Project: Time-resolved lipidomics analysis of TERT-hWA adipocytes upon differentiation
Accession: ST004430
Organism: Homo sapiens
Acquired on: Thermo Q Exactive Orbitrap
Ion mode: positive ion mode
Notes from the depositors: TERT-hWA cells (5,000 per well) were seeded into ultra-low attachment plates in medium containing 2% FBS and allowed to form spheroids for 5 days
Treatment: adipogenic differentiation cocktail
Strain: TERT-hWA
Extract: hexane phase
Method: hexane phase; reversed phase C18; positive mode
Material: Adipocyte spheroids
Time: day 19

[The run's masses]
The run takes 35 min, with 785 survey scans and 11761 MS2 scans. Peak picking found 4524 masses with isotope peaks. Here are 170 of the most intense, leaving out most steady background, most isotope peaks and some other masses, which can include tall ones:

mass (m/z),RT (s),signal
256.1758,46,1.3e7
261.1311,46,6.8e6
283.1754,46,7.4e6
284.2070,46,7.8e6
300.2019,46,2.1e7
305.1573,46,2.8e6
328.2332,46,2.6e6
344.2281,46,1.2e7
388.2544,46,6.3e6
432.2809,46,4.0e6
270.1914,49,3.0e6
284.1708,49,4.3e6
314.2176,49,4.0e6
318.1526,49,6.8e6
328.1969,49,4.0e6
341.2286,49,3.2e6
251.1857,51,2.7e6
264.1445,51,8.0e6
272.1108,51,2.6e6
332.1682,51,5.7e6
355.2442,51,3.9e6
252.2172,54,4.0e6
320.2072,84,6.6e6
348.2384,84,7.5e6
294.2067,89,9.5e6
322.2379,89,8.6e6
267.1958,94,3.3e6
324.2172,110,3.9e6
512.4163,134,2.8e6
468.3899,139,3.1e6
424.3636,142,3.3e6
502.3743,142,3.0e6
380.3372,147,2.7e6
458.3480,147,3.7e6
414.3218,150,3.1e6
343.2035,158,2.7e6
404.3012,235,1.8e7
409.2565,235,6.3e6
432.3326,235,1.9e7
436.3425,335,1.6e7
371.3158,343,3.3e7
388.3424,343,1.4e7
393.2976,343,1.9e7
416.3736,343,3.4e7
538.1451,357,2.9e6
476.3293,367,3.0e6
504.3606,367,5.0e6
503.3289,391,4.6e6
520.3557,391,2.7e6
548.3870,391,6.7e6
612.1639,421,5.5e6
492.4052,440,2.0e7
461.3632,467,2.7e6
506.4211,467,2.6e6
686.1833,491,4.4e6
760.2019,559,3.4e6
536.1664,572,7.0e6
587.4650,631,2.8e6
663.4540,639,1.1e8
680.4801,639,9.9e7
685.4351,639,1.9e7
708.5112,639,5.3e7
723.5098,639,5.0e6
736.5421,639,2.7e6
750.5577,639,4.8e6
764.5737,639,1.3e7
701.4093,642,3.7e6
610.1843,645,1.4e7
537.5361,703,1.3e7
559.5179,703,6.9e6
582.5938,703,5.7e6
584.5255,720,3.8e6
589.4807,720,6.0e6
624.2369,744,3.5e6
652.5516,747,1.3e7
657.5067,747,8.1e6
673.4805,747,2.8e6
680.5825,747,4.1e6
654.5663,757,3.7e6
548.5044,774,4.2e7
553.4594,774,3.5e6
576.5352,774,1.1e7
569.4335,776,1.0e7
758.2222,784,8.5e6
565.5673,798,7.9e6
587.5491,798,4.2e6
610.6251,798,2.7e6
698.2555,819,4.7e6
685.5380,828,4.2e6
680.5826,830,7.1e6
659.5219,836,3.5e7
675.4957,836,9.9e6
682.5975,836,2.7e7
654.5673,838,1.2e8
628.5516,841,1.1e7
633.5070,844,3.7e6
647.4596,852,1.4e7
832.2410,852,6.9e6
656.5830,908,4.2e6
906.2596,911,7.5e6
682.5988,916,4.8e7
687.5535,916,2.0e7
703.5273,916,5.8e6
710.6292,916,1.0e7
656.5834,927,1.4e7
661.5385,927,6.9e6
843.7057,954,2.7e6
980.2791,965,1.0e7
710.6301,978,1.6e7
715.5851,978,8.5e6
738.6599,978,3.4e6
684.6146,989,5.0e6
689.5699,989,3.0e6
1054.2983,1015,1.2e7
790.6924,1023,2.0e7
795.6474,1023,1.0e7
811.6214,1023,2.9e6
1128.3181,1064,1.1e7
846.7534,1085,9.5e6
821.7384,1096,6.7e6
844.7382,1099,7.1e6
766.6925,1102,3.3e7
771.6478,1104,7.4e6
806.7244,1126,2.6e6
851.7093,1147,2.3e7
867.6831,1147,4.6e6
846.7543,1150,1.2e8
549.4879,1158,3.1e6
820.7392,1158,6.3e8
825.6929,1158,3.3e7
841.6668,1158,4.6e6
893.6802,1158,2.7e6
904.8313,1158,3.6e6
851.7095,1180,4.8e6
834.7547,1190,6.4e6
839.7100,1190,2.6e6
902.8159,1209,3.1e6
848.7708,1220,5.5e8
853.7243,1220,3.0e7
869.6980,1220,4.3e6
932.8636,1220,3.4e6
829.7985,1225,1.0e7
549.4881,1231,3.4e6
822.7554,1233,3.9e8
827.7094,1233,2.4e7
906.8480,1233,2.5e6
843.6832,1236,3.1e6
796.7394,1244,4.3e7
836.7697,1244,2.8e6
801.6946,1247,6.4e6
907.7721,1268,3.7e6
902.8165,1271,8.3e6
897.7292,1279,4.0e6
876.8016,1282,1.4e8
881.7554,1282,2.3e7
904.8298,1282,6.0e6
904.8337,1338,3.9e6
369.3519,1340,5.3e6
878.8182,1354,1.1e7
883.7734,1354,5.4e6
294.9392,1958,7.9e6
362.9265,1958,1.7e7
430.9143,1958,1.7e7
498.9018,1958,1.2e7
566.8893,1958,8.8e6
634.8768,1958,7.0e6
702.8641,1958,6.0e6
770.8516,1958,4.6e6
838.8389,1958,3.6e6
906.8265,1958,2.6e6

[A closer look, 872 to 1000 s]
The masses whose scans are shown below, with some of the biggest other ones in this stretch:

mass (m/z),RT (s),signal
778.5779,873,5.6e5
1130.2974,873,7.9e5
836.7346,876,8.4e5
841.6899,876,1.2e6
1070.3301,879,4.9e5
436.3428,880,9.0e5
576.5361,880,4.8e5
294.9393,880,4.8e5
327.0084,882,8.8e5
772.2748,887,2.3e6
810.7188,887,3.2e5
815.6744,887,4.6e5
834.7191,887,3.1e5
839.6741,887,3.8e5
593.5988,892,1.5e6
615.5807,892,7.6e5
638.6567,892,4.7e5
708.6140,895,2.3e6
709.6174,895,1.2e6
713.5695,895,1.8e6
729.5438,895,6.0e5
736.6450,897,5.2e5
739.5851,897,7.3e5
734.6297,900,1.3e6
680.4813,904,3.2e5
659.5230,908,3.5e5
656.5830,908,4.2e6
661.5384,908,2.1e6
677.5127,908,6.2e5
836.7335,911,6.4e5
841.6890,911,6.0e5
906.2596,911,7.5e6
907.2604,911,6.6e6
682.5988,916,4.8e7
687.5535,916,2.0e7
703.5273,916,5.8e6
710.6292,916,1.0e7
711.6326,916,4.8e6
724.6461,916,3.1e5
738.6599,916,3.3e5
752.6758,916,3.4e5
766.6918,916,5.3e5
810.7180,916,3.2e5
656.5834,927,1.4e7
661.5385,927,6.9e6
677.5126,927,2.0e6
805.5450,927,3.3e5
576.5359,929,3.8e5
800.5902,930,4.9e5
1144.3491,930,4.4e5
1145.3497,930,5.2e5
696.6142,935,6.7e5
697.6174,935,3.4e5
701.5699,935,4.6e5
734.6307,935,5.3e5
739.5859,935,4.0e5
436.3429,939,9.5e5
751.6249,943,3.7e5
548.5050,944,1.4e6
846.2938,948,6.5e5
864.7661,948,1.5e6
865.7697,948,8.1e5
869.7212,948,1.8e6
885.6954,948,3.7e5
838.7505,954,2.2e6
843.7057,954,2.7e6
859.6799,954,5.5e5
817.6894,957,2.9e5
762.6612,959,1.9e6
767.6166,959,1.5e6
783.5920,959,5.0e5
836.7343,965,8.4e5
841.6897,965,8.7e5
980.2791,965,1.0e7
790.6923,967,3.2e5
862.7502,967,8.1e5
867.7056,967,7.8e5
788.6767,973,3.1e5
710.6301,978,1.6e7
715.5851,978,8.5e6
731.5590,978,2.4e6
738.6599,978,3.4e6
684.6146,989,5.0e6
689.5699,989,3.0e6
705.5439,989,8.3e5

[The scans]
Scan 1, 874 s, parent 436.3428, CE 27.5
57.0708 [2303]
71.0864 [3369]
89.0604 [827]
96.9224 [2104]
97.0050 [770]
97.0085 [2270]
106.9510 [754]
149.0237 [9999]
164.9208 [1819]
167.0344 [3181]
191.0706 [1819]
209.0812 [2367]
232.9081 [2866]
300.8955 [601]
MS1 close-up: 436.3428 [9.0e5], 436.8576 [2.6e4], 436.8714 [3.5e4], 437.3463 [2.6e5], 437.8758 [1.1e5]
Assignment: Tentatively Diisononyl phthalate, CC(C)CCCCCCOC(=O)c1ccccc1C(=O)OCCCCCCC(C)C or a related isomer (C26H42O4, [M+NH4]+). Likely class: Benzene and substituted derivatives.
Assigned peaks: 209.0812 C11H13O4+ | 191.0706 C11H11O3+ | 167.0344 C8H7O4+ | 149.0237 C8H5O3+ | 71.0864 C5H11+ | 57.0708 C4H9+
Chance of each structure for C26H42O4 [M+NH4]+: Diisononyl phthalate, CC(C)CCCCCCOC(=O)c1ccccc1C(=O)OCCCCCCC(C)C, p=0.27 | 3-O-pentadecyl 1-O-propyl benzene-1,3-dicarboxylate, CCCCCCCCCCCCCCCOC(=O)c1cccc(C(=O)OCCC)c1, p=0.03 | Dinonyl phthalate, CCCCCCCCCOC(=O)c1ccccc1C(=O)OCCCCCCCCC, p=0.03 | Octyl decyl phthalate, CCCCCCCCCCOC(=O)c1ccccc1C(=O)OCCCCCCCC, p=0.03 | none of these, p=0.64

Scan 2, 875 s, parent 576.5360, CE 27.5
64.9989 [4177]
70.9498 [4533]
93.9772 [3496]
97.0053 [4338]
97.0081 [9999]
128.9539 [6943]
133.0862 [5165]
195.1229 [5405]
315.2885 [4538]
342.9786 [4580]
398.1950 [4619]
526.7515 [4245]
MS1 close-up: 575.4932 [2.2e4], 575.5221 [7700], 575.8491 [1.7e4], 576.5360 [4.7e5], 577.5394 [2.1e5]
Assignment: The ion is C37H70NO3+. A better scan would help confirm this. Some main peaks are unassigned, so the spectrum may be mixed.

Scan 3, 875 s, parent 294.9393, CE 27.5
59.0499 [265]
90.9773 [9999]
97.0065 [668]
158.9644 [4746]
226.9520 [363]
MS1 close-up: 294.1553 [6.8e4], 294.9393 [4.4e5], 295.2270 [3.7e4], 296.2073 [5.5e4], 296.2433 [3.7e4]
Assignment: Likely salt cluster ion.

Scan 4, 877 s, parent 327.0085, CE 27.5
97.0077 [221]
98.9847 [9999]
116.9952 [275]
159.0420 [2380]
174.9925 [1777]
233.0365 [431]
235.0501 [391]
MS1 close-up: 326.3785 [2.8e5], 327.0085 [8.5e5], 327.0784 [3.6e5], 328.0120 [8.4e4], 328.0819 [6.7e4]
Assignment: Ion formula probably C9H19Cl3O4P+.

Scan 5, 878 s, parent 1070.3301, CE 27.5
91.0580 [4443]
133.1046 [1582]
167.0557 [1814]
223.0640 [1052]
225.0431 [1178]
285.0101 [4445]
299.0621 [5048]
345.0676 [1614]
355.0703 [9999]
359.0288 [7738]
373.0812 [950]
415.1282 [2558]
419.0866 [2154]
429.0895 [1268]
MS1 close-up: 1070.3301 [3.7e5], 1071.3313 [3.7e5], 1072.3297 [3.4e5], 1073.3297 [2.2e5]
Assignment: Likely siloxane background ion.

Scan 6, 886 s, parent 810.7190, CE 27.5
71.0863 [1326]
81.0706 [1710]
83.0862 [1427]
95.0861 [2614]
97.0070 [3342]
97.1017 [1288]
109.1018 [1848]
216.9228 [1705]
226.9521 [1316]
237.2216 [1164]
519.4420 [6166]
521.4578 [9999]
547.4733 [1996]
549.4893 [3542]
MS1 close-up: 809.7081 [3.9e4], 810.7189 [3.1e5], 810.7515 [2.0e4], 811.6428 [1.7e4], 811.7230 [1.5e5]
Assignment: Likely formula C49H92O7 ([M+NH4]+, ion C49H96NO7+). Likely class: Glycerolipids.
Assigned peaks: 549.4893 C35H65O4+ | 521.4578 C33H61O4+ | 237.2216 C16H29O+ | 109.1018 C8H13+ | 97.1017 C7H13+ | 95.0861 C7H11+ | 83.0862 C6H11+ | 81.0706 C6H9+ | 71.0863 C5H11+

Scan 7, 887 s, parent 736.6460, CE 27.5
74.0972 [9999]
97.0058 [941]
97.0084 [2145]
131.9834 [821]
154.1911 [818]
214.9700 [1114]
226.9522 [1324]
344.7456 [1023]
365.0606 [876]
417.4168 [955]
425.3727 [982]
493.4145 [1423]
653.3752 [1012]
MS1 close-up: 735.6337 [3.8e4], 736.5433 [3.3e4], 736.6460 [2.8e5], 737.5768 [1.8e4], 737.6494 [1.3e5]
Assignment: Ion formula probably C45H86NO6+.
Assigned peaks: 493.4145 C30H55NO4+•

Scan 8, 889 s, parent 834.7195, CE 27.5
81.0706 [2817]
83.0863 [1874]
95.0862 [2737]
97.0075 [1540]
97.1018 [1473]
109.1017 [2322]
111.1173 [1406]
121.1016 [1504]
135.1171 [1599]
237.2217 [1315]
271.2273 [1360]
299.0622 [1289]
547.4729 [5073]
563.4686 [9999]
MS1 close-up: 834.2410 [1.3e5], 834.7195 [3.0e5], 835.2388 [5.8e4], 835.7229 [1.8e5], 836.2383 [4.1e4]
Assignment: Ion formula probably C51H96NO7+.
Assigned peaks: 563.4686 C35H63O5+ | 547.4729 C35H63O4+ | 271.2273 C16H31O3+ | 237.2217 C16H29O+ | 135.1171 C10H15+ | 121.1016 C9H13+ | 111.1173 C8H15+ | 109.1017 C8H13+ | 97.1018 C7H13+ | 95.0862 C7H11+ | 83.0863 C6H11+ | 81.0706 C6H9+

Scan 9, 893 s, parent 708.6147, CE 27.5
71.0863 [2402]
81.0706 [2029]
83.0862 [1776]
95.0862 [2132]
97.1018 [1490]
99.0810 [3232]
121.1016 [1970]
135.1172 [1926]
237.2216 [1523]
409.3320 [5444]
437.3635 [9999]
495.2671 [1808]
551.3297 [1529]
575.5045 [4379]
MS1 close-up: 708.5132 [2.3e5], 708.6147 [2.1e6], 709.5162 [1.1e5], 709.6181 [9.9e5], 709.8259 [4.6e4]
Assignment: Lipid: TG 40:2 (C43H78O6, [M+NH4]+).
Assigned peaks: 575.5045 C37H67O4+ | 437.3635 C27H49O4+ | 409.3320 C25H45O4+ | 237.2216 C16H29O+ | 135.1172 C10H15+ | 121.1016 C9H13+ | 99.0810 C6H11O+ | 97.1018 C7H13+ | 95.0862 C7H11+ | 83.0862 C6H11+ | 81.0706 C6H9+ | 71.0863 C5H11+

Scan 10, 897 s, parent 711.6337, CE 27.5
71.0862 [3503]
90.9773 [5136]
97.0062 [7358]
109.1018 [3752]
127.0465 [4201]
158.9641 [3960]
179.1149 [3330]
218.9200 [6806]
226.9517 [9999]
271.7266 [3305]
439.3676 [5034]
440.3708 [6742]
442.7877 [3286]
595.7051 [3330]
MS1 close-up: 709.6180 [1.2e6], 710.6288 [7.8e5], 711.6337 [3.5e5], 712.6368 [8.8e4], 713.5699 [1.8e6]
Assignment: Ion formula probably C43H84NO6+. The selected precursor is its M+1 isotope peak.

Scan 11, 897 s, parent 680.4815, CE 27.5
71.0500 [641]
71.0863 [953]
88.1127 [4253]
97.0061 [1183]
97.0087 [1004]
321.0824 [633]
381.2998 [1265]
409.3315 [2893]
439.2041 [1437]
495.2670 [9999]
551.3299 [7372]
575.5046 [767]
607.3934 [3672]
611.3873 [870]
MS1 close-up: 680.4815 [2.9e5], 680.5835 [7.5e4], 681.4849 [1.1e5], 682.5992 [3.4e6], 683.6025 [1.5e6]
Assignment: Ion formula probably C42H67NO4P+.
Assigned peaks: 607.3934 C38H56O4P+ (C4H11N lost) | 551.3299 C34H48O4P+ | 495.2670 C30H40O4P+ | 439.2041 C26H32O4P+ | 97.0061 CH6O3P+ | 71.0863 C5H11+ | 71.0500 C4H7O+

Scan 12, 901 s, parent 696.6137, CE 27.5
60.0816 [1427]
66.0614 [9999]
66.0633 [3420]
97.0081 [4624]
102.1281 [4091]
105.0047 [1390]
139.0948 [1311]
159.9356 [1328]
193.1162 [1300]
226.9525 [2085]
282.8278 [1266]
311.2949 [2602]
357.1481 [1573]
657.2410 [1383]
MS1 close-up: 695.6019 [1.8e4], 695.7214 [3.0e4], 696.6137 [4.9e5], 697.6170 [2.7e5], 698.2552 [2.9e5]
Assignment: Fragments with one fitting formula: 102.1281 C6H16N+, 60.0816 C3H10N+.

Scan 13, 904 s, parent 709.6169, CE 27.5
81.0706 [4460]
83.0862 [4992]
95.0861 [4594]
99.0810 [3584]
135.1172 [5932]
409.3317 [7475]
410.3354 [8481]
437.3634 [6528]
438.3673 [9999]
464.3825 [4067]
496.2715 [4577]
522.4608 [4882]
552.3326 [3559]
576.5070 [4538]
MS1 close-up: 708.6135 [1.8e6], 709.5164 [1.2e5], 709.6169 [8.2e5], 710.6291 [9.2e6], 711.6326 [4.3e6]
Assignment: The ion is C43H82NO6+. Likely class: Glycerolipids. The selected precursor is its M+1 isotope peak.

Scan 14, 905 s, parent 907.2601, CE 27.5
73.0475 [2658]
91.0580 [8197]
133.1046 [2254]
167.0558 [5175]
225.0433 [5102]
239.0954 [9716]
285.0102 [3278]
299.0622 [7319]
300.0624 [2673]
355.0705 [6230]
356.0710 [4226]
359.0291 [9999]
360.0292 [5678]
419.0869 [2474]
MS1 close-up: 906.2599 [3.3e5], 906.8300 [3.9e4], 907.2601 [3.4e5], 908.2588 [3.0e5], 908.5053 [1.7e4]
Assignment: Likely siloxane background ion.

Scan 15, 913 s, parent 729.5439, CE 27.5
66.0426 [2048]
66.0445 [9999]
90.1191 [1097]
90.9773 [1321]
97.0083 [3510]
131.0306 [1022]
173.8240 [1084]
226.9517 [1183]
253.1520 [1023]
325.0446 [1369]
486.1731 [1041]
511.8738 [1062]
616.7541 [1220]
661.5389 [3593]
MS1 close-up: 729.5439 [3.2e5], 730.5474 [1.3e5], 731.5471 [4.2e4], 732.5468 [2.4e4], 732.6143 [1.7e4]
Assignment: This mass peaks at the same time as that of scan 9, and the two masses fit one molecule, C43H78O6, as [M+NH4]+ there and [M+K]+ here. That would make the ion C43H78KO6+.

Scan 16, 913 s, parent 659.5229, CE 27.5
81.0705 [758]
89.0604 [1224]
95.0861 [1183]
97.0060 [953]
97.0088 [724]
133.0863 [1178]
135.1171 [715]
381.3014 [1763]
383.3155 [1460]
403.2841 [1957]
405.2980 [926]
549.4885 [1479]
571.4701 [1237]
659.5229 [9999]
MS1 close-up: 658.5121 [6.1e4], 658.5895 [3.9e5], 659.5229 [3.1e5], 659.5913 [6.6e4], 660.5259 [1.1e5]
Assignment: Ion formula probably C39H72NaO6+.
Assigned peaks: 659.5229 C39H72NaO6+ (precursor) | 571.4701 C35H64NaO4+ (C4H8O2 lost) | 405.2980 C23H42NaO4+ | 403.2841 C23H40NaO4+ | 383.3155 C21H44NaO4+ | 381.3014 C23H41O4+ | 135.1171 C10H15+ | 95.0861 C7H11+ | 81.0705 C6H9+

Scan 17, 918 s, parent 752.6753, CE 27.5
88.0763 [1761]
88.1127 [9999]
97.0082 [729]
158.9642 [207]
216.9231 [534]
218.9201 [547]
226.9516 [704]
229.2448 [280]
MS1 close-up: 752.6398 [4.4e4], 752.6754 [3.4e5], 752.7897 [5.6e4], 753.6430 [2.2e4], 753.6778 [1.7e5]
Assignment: Formula candidates: C46H90NO6+, score 0.26. Fragments with one fitting formula: 88.1127 C5H14N+, 88.0763 C4H10NO+.

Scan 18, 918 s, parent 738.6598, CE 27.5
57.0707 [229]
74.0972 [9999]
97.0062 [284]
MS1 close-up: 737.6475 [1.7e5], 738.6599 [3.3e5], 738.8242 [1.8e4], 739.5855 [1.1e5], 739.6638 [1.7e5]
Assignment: Formula candidates: C45H88NO6+, score 0.55. Fragments with one fitting formula: 74.0972 C4H12N+.

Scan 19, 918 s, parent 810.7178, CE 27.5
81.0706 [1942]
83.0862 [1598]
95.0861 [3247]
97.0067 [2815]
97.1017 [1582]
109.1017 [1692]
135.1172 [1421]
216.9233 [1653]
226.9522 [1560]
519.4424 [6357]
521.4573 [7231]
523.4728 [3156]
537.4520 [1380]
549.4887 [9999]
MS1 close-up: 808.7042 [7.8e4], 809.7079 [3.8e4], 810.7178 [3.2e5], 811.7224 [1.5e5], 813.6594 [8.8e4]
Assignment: Likely formula C49H92O7 ([M+NH4]+, ion C49H96NO7+). Likely class: Glycerolipids.
Assigned peaks: 549.4887 C35H65O4+ | 537.4520 C33H61O5+ | 523.4728 C33H63O4+ | 521.4573 C33H61O4+ | 135.1172 C10H15+ | 109.1017 C8H13+ | 97.1017 C7H13+ | 95.0861 C7H11+ | 83.0862 C6H11+ | 81.0706 C6H9+

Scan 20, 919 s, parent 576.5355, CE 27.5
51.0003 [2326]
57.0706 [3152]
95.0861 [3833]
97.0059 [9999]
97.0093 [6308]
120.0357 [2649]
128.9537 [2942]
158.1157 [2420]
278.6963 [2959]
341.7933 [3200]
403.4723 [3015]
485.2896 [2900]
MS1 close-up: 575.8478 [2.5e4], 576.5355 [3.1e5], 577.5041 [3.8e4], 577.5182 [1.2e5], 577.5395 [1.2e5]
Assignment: Fragments with one fitting formula: 95.0861 C7H11+, 57.0706 C4H9+.

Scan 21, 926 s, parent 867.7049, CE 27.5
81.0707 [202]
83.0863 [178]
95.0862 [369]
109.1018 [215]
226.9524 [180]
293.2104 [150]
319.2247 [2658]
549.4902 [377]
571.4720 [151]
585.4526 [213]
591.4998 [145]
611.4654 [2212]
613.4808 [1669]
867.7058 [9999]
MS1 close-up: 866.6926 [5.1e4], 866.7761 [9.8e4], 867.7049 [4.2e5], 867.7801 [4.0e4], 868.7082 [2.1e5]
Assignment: Ion formula probably C53H96NaO7+.
Assigned peaks: 867.7058 C53H96NaO7+ (precursor) | 613.4808 C37H66NaO5+ | 611.4654 C37H64NaO5+ | 571.4720 C35H64NaO4+ | 549.4902 C35H65O4+ | 319.2247 C18H32NaO3+ | 293.2104 C16H30NaO3+ | 109.1018 C8H13+ | 95.0862 C7H11+ | 83.0863 C6H11+ | 81.0707 C6H9+

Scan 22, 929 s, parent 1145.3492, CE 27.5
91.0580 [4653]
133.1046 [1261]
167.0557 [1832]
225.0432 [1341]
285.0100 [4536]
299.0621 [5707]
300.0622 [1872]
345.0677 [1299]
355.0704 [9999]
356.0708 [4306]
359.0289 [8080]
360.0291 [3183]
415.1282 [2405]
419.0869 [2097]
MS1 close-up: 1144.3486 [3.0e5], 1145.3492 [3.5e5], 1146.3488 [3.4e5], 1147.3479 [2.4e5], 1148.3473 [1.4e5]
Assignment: Likely siloxane background ion.

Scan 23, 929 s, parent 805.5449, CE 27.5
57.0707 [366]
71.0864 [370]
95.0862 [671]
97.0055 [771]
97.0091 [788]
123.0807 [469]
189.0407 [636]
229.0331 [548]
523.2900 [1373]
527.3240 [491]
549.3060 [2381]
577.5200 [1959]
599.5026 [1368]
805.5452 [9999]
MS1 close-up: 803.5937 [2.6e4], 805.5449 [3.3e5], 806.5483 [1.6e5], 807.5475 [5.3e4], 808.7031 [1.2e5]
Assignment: Fragments with one fitting formula: 123.0807 C8H11O+, 95.0862 C7H11+, 71.0864 C5H11+, 57.0707 C4H9+.

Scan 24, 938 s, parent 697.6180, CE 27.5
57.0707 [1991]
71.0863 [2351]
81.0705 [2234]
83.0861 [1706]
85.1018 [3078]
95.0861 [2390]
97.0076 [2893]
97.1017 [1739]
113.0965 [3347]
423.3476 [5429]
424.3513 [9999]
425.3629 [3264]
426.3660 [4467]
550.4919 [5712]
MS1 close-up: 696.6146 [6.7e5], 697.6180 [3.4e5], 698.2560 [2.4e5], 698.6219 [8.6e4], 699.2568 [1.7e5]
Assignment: The ion is C42H82NO6+. The selected precursor is its M+1 isotope peak.

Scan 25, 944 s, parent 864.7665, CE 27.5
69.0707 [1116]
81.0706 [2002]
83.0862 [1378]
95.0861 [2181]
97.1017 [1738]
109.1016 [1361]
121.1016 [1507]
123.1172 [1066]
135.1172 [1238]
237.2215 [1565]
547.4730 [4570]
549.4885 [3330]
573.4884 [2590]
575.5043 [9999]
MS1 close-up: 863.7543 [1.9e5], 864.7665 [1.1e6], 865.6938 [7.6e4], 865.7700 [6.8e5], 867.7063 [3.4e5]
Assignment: Ion formula probably C53H102NO7+.
Assigned peaks: 575.5043 C37H67O4+ | 549.4885 C35H65O4+ | 547.4730 C35H63O4+ | 237.2215 C16H29O+ | 135.1172 C10H15+ | 123.1172 C9H15+ | 121.1016 C9H13+ | 109.1016 C8H13+ | 97.1017 C7H13+ | 95.0861 C7H11+ | 83.0862 C6H11+ | 81.0706 C6H9+ | 69.0707 C5H9+

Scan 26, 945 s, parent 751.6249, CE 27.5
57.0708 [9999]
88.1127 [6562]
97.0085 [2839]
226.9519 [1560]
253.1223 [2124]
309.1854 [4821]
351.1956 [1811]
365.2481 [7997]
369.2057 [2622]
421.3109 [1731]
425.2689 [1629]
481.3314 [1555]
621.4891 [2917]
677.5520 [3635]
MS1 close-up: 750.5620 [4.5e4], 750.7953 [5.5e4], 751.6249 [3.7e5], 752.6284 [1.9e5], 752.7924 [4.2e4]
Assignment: Ion formula probably C49H83O5+.
Assigned peaks: 677.5520 C45H73O4+ (C4H10O lost) | 621.4891 C41H65O4+ | 481.3314 C31H45O4+ | 425.2689 C27H37O4+ | 421.3109 C29H41O2+ | 365.2481 C25H33O2+ | 351.1956 C23H27O3+ | 309.1854 C21H25O2+ | 57.0708 C4H9+

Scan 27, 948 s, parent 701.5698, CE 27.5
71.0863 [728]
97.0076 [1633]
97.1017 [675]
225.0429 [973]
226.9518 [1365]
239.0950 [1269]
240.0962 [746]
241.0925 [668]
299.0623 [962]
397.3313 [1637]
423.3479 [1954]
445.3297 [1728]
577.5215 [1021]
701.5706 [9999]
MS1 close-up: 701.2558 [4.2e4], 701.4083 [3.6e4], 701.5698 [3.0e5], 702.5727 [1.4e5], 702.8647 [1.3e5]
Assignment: The ion is C42H78NaO6+. A better scan would help confirm this.

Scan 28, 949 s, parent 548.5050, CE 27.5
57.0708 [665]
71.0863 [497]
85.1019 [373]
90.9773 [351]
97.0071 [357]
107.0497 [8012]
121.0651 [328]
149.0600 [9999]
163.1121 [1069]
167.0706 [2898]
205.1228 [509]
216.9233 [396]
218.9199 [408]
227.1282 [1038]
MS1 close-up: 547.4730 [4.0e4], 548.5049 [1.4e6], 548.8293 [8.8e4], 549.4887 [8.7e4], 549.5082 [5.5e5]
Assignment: [M+NH4]+ of C35H62O3; probably Irganox 1076, CCCCCCCCCCCCCCCCCCOC(=O)CCc1cc(C(C)(C)C)c(O)c(C(C)(C)C)c1 or a near isomer. Likely class: Fatty Acyls.
Assigned peaks: 205.1228 C13H17O2+ | 167.0706 C9H11O3+ | 163.1121 C11H15O+ | 149.0600 C9H9O2+ | 107.0497 C7H7O+ | 71.0863 C5H11+ | 57.0708 C4H9+

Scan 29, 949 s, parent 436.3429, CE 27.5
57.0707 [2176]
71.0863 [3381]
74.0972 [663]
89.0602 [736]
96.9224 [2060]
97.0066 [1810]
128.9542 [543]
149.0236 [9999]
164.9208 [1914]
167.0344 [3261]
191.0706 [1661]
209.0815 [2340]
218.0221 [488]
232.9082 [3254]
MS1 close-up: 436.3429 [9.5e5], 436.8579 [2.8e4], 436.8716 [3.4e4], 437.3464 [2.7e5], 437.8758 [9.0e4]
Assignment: Tentatively Diisononyl phthalate, CC(C)CCCCCCOC(=O)c1ccccc1C(=O)OCCCCCCC(C)C or a related isomer (C26H42O4, [M+NH4]+). Likely class: Benzene and substituted derivatives.
Assigned peaks: 209.0815 C11H13O4+ | 191.0706 C11H11O3+ | 167.0344 C8H7O4+ | 149.0236 C8H5O3+ | 71.0863 C5H11+ | 57.0707 C4H9+
Chance of each structure for C26H42O4 [M+NH4]+: Diisononyl phthalate, CC(C)CCCCCCOC(=O)c1ccccc1C(=O)OCCCCCCC(C)C, p=0.27 | 3-O-pentadecyl 1-O-propyl benzene-1,3-dicarboxylate, CCCCCCCCCCCCCCCOC(=O)c1cccc(C(=O)OCCC)c1, p=0.03 | Dinonyl phthalate, CCCCCCCCCOC(=O)c1ccccc1C(=O)OCCCCCCCCC, p=0.03 | Octyl decyl phthalate, CCCCCCCCCCOC(=O)c1ccccc1C(=O)OCCCCCCCC, p=0.03 | none of these, p=0.64

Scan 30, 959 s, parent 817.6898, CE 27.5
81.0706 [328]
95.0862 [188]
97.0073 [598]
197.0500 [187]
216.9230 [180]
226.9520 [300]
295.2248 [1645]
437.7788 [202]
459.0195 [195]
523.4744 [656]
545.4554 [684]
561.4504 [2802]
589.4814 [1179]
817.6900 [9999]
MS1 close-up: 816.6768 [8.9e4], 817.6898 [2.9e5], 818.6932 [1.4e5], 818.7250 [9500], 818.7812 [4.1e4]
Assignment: Ion formula probably C49H94NaO7+.
Assigned peaks: 817.6900 C49H94NaO7+ (precursor) | 589.4814 C35H66NaO5+ | 561.4504 C33H62NaO5+ | 545.4554 C33H62NaO4+ | 523.4744 C33H63O4+ | 295.2248 C16H32NaO3+ | 95.0862 C7H11+ | 81.0706 C6H9+

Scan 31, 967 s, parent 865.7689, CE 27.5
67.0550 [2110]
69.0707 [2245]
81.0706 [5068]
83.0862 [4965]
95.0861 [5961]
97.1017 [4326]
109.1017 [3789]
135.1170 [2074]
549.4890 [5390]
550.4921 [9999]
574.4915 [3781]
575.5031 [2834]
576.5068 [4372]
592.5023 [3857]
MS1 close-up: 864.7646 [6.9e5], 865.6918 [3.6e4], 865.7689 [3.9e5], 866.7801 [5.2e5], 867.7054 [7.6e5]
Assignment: The ion is C53H102NO7+. Likely class: Glycerolipids. The selected precursor is its M+1 isotope peak.

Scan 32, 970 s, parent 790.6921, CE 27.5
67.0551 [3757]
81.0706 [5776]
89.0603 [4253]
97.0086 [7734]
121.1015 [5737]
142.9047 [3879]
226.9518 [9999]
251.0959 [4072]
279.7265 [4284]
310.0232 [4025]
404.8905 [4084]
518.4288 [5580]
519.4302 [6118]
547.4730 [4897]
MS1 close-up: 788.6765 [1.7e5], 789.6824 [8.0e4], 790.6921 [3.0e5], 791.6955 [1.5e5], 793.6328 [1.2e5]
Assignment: Ion formula probably C49H92NO6+.

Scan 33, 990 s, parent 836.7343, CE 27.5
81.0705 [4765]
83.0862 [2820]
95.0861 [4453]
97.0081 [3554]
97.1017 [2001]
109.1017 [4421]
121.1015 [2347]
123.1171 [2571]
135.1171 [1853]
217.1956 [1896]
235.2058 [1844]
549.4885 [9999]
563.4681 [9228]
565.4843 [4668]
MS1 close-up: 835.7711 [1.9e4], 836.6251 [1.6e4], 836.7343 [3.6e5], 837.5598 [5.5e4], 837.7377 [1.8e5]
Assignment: Ion formula probably C51H98NO7+.
Assigned peaks: 565.4843 C35H65O5+ | 563.4681 C35H63O5+ | 549.4885 C35H65O4+ | 235.2058 C16H27O+ | 217.1956 C16H25+ | 135.1171 C10H15+ | 123.1171 C9H15+ | 121.1015 C9H13+ | 109.1017 C8H13+ | 97.1017 C7H13+ | 95.0861 C7H11+ | 83.0862 C6H11+ | 81.0705 C6H9+

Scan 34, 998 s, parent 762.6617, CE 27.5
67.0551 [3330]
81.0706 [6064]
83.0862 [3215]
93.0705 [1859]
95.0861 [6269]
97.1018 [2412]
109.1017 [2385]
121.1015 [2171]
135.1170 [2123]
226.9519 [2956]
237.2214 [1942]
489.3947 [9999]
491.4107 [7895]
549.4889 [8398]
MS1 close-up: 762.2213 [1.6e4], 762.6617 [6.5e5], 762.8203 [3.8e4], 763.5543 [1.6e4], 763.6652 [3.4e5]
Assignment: Level 3: TG 44:3 | C47H84O6 | [M+NH4]+. Sum composition; the individual chains are not resolved.
Assigned peaks: 549.4889 C35H65O4+ | 491.4107 C31H55O4+ | 489.3947 C31H53O4+ | 237.2214 C16H29O+ | 135.1170 C10H15+ | 121.1015 C9H13+ | 109.1017 C8H13+ | 97.1018 C7H13+ | 95.0861 C7H11+ | 93.0705 C7H9+ | 83.0862 C6H11+ | 81.0706 C6H9+ | 67.0551 C5H7+

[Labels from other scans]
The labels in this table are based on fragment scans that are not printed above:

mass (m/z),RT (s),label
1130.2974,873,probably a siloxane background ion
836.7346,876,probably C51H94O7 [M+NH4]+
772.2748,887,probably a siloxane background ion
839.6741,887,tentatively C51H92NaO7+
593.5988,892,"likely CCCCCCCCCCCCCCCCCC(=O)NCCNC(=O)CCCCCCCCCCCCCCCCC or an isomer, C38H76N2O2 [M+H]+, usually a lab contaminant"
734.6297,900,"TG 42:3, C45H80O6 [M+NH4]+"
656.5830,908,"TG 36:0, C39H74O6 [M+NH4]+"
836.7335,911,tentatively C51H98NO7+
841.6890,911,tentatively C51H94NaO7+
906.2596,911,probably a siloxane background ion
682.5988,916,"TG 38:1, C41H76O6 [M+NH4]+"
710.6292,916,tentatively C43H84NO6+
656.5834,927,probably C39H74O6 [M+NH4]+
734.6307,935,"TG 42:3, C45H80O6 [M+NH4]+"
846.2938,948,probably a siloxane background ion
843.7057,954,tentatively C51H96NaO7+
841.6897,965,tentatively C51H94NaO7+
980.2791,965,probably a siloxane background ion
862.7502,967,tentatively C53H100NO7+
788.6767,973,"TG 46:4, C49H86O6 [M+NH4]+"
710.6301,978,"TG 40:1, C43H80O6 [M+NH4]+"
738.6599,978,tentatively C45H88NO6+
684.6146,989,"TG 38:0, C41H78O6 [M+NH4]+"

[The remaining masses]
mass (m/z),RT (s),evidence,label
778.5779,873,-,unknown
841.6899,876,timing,probably [M+Na]+ of the molecule that gives 836.7346 (C51H94O7)
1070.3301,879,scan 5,probably a siloxane background ion
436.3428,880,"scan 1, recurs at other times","tentatively Diisononyl phthalate or an isomer, C26H42O4 [M+NH4]+, usually a lab contaminant (perhaps background, or a peak's tail)"
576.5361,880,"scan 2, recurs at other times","probably C37H70NO3+ (the spectrum may be mixed) (perhaps background, or a peak's tail)"
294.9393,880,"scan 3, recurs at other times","probably a salt cluster ion (perhaps background, or a peak's tail)"
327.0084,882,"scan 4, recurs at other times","tentatively C9H19Cl3O4P+ (perhaps background, or a peak's tail)"
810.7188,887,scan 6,probably C49H92O7 [M+NH4]+
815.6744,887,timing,probably [M+Na]+ of the molecule that gives 810.7188 (C49H92O7)
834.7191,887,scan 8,tentatively C51H96NO7+
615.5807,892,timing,"probably [M+Na]+ of the molecule that gives 593.5988 (C38H76N2O2), usually a lab contaminant"
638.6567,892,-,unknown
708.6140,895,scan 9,"TG 40:2, C43H78O6 [M+NH4]+"
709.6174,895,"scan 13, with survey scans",probably an isotope peak of 708.6140
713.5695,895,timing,probably [M+Na]+ of the molecule that gives 708.6140 (TG 40:2)
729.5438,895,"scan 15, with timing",probably [M+K]+ of the molecule that gives 708.6140 (TG 40:2)
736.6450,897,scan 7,tentatively C45H86NO6+
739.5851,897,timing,probably [M+Na]+ of the molecule that gives 734.6297 (TG 42:3)
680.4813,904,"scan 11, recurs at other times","tentatively C42H67NO4P+ (perhaps background, or a peak's tail)"
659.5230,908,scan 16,tentatively C39H72NaO6+
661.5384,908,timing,probably [M+Na]+ of the molecule that gives 656.5830 (TG 36:0)
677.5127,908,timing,probably [M+K]+ of the molecule that gives 656.5830 (TG 36:0)
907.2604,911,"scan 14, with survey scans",probably an isotope peak of 906.2596
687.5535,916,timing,probably [M+Na]+ of the molecule that gives 682.5988 (TG 38:1)
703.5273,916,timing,probably [M+K]+ of the molecule that gives 682.5988 (TG 38:1)
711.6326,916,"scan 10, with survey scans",probably an isotope peak of 710.6292
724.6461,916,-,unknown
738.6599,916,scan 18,unknown
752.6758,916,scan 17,unknown
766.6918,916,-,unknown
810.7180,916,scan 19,probably C49H92O7 [M+NH4]+
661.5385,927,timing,probably [M+Na]+ of the molecule that gives 656.5834 (C39H74O6)
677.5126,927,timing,probably [M+K]+ of the molecule that gives 656.5834 (C39H74O6)
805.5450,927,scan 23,unknown
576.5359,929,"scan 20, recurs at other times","unknown (perhaps background, or a peak's tail)"
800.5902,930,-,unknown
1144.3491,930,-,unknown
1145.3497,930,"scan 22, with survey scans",probably an isotope peak of 1144.3491
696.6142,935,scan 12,unknown
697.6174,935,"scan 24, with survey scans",probably an isotope peak of 696.6142
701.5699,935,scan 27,probably C42H78NaO6+
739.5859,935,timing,probably [M+Na]+ of the molecule that gives 734.6307 (TG 42:3)
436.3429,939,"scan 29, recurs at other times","tentatively Diisononyl phthalate or an isomer, C26H42O4 [M+NH4]+, usually a lab contaminant (perhaps background, or a peak's tail)"
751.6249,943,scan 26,tentatively C49H83O5+
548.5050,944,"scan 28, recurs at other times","likely Irganox 1076 or an isomer, C35H62O3 [M+NH4]+, usually a lab contaminant (perhaps background, or a peak's tail)"
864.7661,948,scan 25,"tentatively C53H102NO7+, which with 869.7212 and 885.6954 fits [M+NH4]+ of C53H98O7"
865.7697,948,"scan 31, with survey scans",probably an isotope peak of 864.7661
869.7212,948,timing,probably [M+Na]+ of the molecule that gives 864.7661 (tentatively C53H98O7)
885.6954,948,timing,probably [M+K]+ of the molecule that gives 864.7661 (tentatively C53H98O7)
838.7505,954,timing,probably [M+NH4]+ of the molecule that gives 843.7057 (tentatively C51H96O7)
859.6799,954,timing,probably [M+K]+ of the molecule that gives 843.7057 (tentatively C51H96O7)
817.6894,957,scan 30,tentatively C49H94NaO7+
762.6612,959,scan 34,"TG 44:3, C47H84O6 [M+NH4]+"
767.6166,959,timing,probably [M+Na]+ of the molecule that gives 762.6612 (TG 44:3)
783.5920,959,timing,probably [M+K]+ of the molecule that gives 762.6612 (TG 44:3)
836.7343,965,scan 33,tentatively C51H98NO7+
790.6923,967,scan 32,tentatively C49H92NO6+
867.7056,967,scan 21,tentatively C53H96NaO7+
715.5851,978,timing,probably [M+Na]+ of the molecule that gives 710.6301 (TG 40:1)
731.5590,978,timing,probably [M+K]+ of the molecule that gives 710.6301 (TG 40:1)
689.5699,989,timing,probably [M+Na]+ of the molecule that gives 684.6146 (TG 38:0)
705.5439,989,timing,probably [M+K]+ of the molecule that gives 684.6146 (TG 38:0)

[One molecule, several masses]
- At 876 s, 2 masses probably come from one molecule, C51H94O7: 836.7346 [M+NH4]+ and 841.6899 [M+Na]+.
- At 887 s, 2 masses probably come from one molecule, C49H92O7: 810.7188 [M+NH4]+ and 815.6744 [M+Na]+.
- At 892 s, 2 masses probably come from one molecule, likely CCCCCCCCCCCCCCCCCC(=O)NCCNC(=O)CCCCCCCCCCCCCCCCC or an isomer (C38H76N2O2), usually a lab contaminant: 593.5988 [M+H]+ and 615.5807 [M+Na]+.
- At 895 s, 3 masses probably come from one molecule, TG 40:2 (C43H78O6): 708.6140 [M+NH4]+, 713.5695 [M+Na]+ and 729.5438 [M+K]+.
- At 900 s, 2 masses probably come from one molecule, TG 42:3 (C45H80O6): 734.6297 [M+NH4]+ and 739.5851 [M+Na]+.
- At 908 s, 3 masses probably come from one molecule, TG 36:0 (C39H74O6): 656.5830 [M+NH4]+, 661.5384 [M+Na]+ and 677.5127 [M+K]+.
- At 916 s, 3 masses probably come from one molecule, TG 38:1 (C41H76O6): 682.5988 [M+NH4]+, 687.5535 [M+Na]+ and 703.5273 [M+K]+.
- At 927 s, 3 masses probably come from one molecule, C39H74O6: 656.5834 [M+NH4]+, 661.5385 [M+Na]+ and 677.5126 [M+K]+.
- At 935 s, 2 masses probably come from one molecule, TG 42:3 (C45H80O6): 734.6307 [M+NH4]+ and 739.5859 [M+Na]+.
- At 948 s, 3 masses probably come from one molecule, C53H98O7: 864.7661 [M+NH4]+, 869.7212 [M+Na]+ and 885.6954 [M+K]+.
- At 954 s, 3 masses probably come from one molecule, C51H96O7: 843.7057 [M+Na]+, 838.7505 [M+NH4]+ and 859.6799 [M+K]+.
- At 959 s, 3 masses probably come from one molecule, TG 44:3 (C47H84O6): 762.6612 [M+NH4]+, 767.6166 [M+Na]+ and 783.5920 [M+K]+.
- At 978 s, 3 masses probably come from one molecule, TG 40:1 (C43H80O6): 710.6301 [M+NH4]+, 715.5851 [M+Na]+ and 731.5590 [M+K]+.
- At 989 s, 3 masses probably come from one molecule, TG 38:0 (C41H78O6): 684.6146 [M+NH4]+, 689.5699 [M+Na]+ and 705.5439 [M+K]+.